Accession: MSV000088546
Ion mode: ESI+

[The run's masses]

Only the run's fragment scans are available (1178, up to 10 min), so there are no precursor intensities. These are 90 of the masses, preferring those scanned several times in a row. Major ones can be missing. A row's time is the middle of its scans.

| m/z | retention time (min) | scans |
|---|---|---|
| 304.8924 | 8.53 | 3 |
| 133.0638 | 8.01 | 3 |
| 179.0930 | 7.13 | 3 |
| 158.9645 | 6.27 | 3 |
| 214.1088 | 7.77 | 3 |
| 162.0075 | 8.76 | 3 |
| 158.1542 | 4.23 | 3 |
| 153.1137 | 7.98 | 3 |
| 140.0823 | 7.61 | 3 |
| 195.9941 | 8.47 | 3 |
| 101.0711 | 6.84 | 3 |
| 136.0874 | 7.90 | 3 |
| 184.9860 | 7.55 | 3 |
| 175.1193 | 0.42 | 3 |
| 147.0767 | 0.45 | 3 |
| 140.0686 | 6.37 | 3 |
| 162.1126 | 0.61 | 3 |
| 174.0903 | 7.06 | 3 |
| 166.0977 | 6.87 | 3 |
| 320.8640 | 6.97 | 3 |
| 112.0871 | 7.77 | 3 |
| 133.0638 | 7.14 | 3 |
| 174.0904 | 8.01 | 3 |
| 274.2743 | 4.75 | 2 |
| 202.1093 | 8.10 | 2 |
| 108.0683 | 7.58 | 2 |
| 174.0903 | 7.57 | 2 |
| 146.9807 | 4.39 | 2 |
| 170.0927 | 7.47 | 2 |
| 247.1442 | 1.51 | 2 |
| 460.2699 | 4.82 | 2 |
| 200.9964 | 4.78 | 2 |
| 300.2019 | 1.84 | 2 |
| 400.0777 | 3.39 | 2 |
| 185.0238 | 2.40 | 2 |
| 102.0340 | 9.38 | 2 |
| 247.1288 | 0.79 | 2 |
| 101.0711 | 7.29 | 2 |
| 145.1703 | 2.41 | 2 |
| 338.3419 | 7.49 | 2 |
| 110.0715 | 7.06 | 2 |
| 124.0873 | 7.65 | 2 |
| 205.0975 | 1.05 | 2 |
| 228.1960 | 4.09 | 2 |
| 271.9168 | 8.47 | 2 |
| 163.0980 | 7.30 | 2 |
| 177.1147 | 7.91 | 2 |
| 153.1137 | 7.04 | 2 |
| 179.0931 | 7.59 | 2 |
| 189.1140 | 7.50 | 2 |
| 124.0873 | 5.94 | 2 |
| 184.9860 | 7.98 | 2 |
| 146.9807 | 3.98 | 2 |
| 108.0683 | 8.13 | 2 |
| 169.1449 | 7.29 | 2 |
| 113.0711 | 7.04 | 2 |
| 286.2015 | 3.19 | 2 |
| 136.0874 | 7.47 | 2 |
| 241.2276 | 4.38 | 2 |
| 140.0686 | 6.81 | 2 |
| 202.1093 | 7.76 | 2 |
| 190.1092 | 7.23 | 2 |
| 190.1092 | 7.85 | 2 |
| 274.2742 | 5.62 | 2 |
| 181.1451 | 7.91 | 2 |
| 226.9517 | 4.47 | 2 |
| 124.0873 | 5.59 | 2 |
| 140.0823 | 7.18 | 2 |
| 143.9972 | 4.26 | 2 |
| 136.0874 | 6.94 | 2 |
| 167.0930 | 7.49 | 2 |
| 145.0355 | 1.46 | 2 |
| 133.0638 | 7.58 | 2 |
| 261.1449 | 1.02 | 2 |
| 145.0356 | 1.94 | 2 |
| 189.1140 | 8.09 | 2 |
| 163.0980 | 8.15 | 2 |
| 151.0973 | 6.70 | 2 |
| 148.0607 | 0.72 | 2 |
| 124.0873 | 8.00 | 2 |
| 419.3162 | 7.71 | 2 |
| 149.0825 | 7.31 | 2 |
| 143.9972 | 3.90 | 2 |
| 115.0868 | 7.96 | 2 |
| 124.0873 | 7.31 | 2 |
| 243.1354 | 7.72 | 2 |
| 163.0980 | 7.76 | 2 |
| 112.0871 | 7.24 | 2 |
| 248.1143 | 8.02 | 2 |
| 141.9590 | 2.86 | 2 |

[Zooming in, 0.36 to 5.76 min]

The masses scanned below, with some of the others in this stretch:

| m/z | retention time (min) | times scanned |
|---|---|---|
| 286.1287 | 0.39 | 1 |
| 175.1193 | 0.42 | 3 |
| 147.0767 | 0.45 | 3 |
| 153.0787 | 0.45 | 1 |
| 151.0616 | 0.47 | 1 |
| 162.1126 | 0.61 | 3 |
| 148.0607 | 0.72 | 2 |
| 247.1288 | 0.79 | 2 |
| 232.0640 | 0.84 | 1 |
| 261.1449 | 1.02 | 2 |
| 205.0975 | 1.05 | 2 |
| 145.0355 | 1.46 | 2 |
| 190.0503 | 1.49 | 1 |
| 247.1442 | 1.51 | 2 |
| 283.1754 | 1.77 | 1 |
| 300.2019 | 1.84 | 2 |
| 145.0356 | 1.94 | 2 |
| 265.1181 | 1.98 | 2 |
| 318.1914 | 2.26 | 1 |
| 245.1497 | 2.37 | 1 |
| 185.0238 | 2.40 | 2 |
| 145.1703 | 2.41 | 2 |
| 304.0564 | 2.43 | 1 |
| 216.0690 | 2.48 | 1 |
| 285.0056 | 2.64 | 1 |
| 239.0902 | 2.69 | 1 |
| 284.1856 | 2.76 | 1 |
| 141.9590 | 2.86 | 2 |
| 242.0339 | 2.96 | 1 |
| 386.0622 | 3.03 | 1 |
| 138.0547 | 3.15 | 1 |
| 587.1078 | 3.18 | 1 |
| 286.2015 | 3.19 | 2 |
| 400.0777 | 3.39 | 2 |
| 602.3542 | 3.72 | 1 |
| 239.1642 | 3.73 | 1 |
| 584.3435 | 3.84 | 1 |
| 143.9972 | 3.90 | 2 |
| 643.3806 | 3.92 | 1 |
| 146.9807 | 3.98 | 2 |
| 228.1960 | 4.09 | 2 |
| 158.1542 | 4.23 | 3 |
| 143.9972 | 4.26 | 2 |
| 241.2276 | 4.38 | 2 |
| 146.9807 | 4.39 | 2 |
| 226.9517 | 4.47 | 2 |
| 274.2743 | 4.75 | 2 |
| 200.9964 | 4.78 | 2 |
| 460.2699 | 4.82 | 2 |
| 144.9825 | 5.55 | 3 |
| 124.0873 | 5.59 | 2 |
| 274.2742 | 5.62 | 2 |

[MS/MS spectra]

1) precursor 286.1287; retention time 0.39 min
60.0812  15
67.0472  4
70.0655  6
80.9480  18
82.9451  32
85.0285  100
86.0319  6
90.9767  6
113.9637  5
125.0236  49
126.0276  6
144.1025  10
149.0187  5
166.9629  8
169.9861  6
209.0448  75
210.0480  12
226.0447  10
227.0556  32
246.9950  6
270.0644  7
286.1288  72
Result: Likely formula C13H19NO6 ([M+H]+, ion C13H20NO6+). Confidence 0.88.
Assigned peaks:
- 60.0812 = C3H10N+
- 70.0655 = C4H8N+
- 85.0285 = C4H5O2+
- 125.0236 = C6H5O3+
- 144.1025 = C7H14NO2+
- 209.0448 = C10H9O5+
- 227.0556 = C10H11O6+
- 286.1288 = precursor
Candidates for C13H19NO6 [M+H]+, with the chance of each:
- 5-hydroxymethyl-2-furoylcarnitine, C[N+](C)(C)CC(CC(=O)[O-])OC(=O)c1ccc(CO)o1, p=0.33
- C=C(C(=C)C(=O)OC(CC(=O)[O-])C[N+](C)(C)C)C(=O)O, p=0.08
- C[N+](C)(C)CC(O)(CC(=O)[O-])C(=O)c1ccc(CO)o1, p=0.03
- none of these, p=0.56

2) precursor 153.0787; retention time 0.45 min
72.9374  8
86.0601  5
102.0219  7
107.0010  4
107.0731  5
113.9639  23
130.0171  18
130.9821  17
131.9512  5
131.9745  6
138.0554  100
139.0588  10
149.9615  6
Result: By mass alone: 138.0554 C7H8NO2+, 86.0601 C4H8NO+.

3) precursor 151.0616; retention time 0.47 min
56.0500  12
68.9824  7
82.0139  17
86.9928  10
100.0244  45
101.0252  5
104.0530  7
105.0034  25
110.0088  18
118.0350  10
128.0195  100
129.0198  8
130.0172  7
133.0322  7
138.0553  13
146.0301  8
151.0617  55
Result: Ion formula probably C6H7N4O+. This spectrum alone may not be enough to confirm it. Some main peaks are unassigned, so the spectrum may be mixed.

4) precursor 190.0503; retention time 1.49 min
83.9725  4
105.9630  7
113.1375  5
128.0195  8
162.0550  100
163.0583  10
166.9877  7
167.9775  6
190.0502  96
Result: [M+H]+ of C10H7NO3, probably Kynurenic acid, O=C(O)c1cc(=O)c2ccccc2[nH]1. Confidence 0.72. Class: Quinolines and derivatives. A better scan would help confirm this.
Assigned peaks:
- 162.0550 = C9H8NO2+
- 190.0502 = precursor
Candidates for C10H7NO3 [M+H]+, with the chance of each:
- Kynurenic acid, O=C(O)c1cc(=O)c2ccccc2[nH]1, p=0.72
- none of these, p=0.28

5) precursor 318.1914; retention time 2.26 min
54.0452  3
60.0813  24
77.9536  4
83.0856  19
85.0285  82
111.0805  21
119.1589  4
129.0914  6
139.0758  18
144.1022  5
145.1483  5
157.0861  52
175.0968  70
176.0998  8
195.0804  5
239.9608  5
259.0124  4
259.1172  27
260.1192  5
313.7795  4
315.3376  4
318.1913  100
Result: A weak lead: CAR 8:1;O2, C15H27NO6, [M+H]+. Confidence 0.67.
Assigned peaks:
- 60.0813 = C3H10N+
- 83.0856 = C6H11+
- 85.0285 = C4H5O2+
- 111.0805 = C7H11O+
- 129.0914 = C7H13O2+
- 139.0758 = C8H11O2+
- 144.1022 = C7H14NO2+
- 157.0861 = C8H13O3+
- 175.0968 = C8H15O4+
- 259.1172 = C12H19O6+
- 318.1913 = precursor

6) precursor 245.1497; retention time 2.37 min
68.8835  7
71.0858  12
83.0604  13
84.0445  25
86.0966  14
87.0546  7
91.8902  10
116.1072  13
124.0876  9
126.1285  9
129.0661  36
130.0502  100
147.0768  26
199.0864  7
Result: [M+H]+ of C11H20N2O4, probably hexanoylglutamine, CCCCCC(=O)NC(CCC(N)=O)C(=O)O. Confidence 0.75. Class: Carboxylic acids and derivatives.
Assigned peaks:
- 71.0858 = C5H11+ (piece *CCCCC)
- 83.0604 = C4H7N2+
- 84.0445 = C4H6NO+
- 86.0966 = C5H12N+
- 87.0546 = C3H7N2O+
- 116.1072 = C6H14NO+ (piece *NC(=O)CCCCC)
- 126.1285 = C8H16N+
- 129.0661 = C5H9N2O2+
- 130.0502 = C5H8NO3+ (piece *C(CCC(N)=O)C(=O)O)
- 147.0768 = C5H11N2O3+ (piece *NC(CCC(N)=O)C(=O)O)
Candidates for C11H20N2O4 [M+H]+, with the chance of each:
- hexanoylglutamine, CCCCCC(=O)NC(CCC(N)=O)C(=O)O, p=0.75
- none of these, p=0.25

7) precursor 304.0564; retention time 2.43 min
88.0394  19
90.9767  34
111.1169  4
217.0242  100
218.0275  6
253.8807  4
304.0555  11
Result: By mass alone: 88.0394 C3H6NO2+. Formula candidates: C15H15NO2PS+ 0.19.

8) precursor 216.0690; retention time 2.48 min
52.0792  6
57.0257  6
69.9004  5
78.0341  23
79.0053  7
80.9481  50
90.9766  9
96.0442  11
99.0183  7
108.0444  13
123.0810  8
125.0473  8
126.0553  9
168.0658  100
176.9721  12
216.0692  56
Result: Losses from the precursor: CH4S to 168.0658. By mass alone: 168.0658 C8H10NO3+, 126.0553 C6H8NO2+, 123.0810 C8H11O+, 108.0444 C6H6NO+, 96.0442 C5H6NO+, 78.0341 C5H4N+.

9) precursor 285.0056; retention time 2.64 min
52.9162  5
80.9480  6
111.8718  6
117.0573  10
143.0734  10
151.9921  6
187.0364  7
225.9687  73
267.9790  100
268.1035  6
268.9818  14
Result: Likely inorganic or metal-containing ion. Confidence 0.80.

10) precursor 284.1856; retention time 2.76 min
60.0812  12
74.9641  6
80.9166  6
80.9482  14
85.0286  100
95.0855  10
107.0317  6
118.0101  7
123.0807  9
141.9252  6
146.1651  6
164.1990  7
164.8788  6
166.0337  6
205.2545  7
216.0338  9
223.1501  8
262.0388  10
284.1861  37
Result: Ion formula C15H26NO4+; adduct and structure open. Confidence 0.98. Class: Fatty Acyls. A better scan would help confirm this.
Assigned peaks:
- 60.0812 = C3H10N+
- 85.0286 = C4H5O2+
- 95.0855 = C7H11+
- 123.0807 = C8H11O+
- 284.1861 = precursor

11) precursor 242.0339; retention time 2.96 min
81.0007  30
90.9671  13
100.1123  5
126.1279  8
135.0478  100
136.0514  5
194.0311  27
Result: [M+H]+ of C7H15NO2S3, probably methyl N-(4-methylsulfonylbutyl)carbamodithioate, CSC(=S)NCCCCS(C)(=O)=O. Confidence 0.71.
Assigned peaks:
- 81.0007 = CH5O2S+
- 90.9671 = C2H3S2+
- 100.1123 = C6H14N+
- 135.0478 = C5H11O2S+ (piece *CCCCS(C)(=O)=O)
- 194.0311 = C6H12NO2S2+
Candidates for C7H15NO2S3 [M+H]+, with the chance of each:
- methyl N-(4-methylsulfonylbutyl)carbamodithioate, CSC(=S)NCCCCS(C)(=O)=O, p=0.71
- none of these, p=0.29

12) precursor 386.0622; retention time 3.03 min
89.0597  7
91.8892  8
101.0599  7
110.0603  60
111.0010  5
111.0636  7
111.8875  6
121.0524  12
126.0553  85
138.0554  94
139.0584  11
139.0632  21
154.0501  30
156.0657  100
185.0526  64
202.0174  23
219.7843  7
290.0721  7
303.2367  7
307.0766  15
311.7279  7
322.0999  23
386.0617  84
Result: Likely formula C15H13F2N3O5S ([M+H]+, ion C15H14F2N3O5S+). Confidence 0.94. Class: Benzimidazoles.
Assigned peaks:
- 89.0597 = C4H9O2+
- 101.0599 = C5H9O2+
- 110.0603 = C6H8NO+
- 121.0524 = C7H7NO+•
- 126.0553 = C6H8NO2+
- 185.0526 = C8H7F2N2O+
- 307.0766 = C14H11F2N3O3+•
- 322.0999 = C15H14F2N3O3+
- 386.0617 = precursor
Candidates for C15H13F2N3O5S [M+H]+, with the chance of each:
- COc1c(CS(=O)(=O)c2nc3ccc(OC(F)F)cc3[nH]2)[nH]ccc1=O (in silico), p=0.18
- none of these, p=0.82

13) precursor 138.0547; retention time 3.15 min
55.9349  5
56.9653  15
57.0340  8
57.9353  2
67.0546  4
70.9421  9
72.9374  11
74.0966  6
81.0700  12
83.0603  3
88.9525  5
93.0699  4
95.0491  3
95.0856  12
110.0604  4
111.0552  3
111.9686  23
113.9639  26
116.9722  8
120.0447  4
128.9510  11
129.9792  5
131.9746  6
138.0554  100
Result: Ion formula probably C7H8NO2+. This spectrum alone may not be enough to confirm it. Some main peaks are unassigned, so the spectrum may be mixed.

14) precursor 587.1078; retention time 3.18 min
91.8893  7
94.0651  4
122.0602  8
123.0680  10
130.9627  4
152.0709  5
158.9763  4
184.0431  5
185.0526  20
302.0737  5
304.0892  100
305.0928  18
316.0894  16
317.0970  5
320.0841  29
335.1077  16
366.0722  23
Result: By mass alone: 152.0709 C8H10NO2+, 122.0602 C7H8NO+.

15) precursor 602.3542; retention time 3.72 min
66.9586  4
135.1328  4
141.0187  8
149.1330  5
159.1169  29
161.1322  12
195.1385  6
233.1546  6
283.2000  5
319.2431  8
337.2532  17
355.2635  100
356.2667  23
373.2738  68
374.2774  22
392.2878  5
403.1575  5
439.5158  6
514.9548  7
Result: Ion formula probably C30H52NO11+. Another ion of the same compound would help confirm this.

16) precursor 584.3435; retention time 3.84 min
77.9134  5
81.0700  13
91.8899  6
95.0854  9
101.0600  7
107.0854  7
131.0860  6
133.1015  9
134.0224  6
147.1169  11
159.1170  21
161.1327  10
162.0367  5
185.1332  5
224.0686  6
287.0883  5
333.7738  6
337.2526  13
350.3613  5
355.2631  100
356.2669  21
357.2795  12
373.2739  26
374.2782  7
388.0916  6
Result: Likely formula C30H46O10 ([M+NH4]+, ion C30H50NO10+). Confidence 0.75. Class: Steroids and steroid derivatives.
Assigned peaks:
- 81.0700 = C6H9+
- 95.0854 = C7H11+
- 101.0600 = C5H9O2+
- 107.0854 = C8H11+
- 131.0860 = C10H11+
- 133.1015 = C10H13+
- 147.1169 = C11H15+
- 159.1170 = C12H15+
- 161.1327 = C12H17+
- 185.1332 = C14H17+
- 355.2631 = C24H35O2+
- 357.2795 = C24H37O2+
- 373.2739 = C24H37O3+

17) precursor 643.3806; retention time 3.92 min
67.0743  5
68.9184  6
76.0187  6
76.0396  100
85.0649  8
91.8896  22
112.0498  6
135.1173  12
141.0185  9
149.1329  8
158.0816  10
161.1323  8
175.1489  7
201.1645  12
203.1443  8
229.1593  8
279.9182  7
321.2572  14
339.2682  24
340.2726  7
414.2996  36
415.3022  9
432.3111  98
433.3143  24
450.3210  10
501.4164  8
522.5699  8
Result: Tentatively Glycochenodeoxycholic acid 3-glucuronide, CC(CCC(=O)NCC(=O)O)C1CCC2C3C(O)CC4CC(OC5OC(C(=O)O)C(O)C(O)C5O)CCC4(C)C3CCC12C or a related isomer (C32H51NO11, [M+NH4]+). Confidence 0.52. Class: Steroids and steroid derivatives.
Assigned peaks:
- 76.0396 = C2H6NO2+
- 85.0649 = C5H9O+
- 135.1173 = C10H15+
- 141.0185 = C6H5O4+
- 149.1329 = C11H17+
- 158.0816 = C7H12NO3+
- 161.1323 = C12H17+
- 175.1489 = C13H19+
- 201.1645 = C15H21+
- 203.1443 = C14H19O+
- 229.1593 = C16H21O+
- 339.2682 = C24H35O+
- 432.3111 = C26H42NO4+
- 450.3210 = C26H44NO5+
Candidates for C32H51NO11 [M+NH4]+, with the chance of each:
- Glycochenodeoxycholic acid 3-glucuronide, CC(CCC(=O)NCC(=O)O)C1CCC2C3C(O)CC4CC(OC5OC(C(=O)O)C(O)C(O)C5O)CCC4(C)C3CCC12C, p=0.33
- none of these, p=0.67

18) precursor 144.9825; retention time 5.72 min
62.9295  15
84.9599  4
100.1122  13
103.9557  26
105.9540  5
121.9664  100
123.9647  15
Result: Likely inorganic or metal-containing ion. Confidence 0.80.

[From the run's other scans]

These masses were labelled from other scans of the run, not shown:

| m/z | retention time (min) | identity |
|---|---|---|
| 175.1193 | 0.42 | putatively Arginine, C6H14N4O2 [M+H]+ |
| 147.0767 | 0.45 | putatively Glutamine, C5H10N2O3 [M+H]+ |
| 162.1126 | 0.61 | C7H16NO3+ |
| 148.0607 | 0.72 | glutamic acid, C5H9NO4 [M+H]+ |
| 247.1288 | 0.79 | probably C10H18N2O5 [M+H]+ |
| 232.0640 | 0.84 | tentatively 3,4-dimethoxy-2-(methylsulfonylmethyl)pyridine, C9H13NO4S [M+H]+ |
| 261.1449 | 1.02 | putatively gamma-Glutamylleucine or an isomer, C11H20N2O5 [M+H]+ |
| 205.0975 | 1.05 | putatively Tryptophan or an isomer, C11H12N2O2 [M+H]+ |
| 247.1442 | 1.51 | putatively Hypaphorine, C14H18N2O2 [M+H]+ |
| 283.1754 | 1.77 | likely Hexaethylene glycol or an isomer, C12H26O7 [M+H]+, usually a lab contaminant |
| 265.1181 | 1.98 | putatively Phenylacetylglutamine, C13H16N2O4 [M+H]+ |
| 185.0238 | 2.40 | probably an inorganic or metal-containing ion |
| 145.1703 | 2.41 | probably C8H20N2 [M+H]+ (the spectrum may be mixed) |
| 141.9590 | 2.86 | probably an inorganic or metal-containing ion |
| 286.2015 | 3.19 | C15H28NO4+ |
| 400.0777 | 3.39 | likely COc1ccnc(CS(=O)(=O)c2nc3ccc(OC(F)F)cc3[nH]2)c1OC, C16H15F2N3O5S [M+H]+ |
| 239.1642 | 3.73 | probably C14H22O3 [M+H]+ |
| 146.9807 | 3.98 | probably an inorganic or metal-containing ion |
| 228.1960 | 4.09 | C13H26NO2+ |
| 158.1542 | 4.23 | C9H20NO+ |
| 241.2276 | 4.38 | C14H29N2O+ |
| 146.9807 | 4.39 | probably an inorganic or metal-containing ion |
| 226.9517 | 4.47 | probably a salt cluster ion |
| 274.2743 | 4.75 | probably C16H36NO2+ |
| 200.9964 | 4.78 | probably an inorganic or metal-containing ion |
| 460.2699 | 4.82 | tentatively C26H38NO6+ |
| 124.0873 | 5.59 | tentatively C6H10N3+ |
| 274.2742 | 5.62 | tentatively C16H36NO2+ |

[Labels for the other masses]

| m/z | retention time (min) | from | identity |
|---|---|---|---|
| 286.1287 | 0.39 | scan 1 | probably C13H19NO6 [M+H]+ |
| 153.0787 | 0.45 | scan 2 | unknown |
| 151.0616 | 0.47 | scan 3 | tentatively C6H7N4O+ (the spectrum may be mixed) |
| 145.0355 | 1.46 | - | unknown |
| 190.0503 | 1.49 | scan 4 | likely Kynurenic acid, C10H7NO3 [M+H]+ |
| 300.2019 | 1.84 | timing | probably [M+NH4]+ of the molecule that gives 283.1754 (likely Hexaethylene glycol or an isomer), usually a lab contaminant |
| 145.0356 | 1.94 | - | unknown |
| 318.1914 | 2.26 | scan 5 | tentatively CAR 8:1;O2, C15H27NO6 [M+H]+ |
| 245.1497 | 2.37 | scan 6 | likely hexanoylglutamine, C11H20N2O4 [M+H]+ |
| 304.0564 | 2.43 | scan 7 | unknown |
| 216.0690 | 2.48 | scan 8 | unknown |
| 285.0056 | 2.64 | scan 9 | probably an inorganic or metal-containing ion |
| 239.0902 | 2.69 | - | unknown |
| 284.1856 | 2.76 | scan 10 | probably C15H26NO4+ |
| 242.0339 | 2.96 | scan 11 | likely methyl N-(4-methylsulfonylbutyl)carbamodithioate, C7H15NO2S3 [M+H]+ |
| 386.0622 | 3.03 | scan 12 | probably C15H13F2N3O5S [M+H]+ |
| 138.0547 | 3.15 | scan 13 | tentatively C7H8NO2+ (the spectrum may be mixed) |
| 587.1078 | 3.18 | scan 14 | unknown |
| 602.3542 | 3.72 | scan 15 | tentatively C30H52NO11+ |
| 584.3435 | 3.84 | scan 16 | probably C30H46O10 [M+NH4]+ |
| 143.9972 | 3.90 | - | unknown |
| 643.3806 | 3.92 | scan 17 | tentatively Glycochenodeoxycholic acid 3-glucuronide or an isomer, C32H51NO11 [M+NH4]+ |
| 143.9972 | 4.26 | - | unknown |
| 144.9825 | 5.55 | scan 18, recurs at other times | probably an inorganic or metal-containing ion (perhaps background, or a peak's tail) |

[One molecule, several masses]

- At 1.77 min, 2 masses probably come from one molecule, likely Hexaethylene glycol or an isomer (C12H26O7), usually a lab contaminant: 283.1754 [M+H]+ and 300.2019 [M+NH4]+.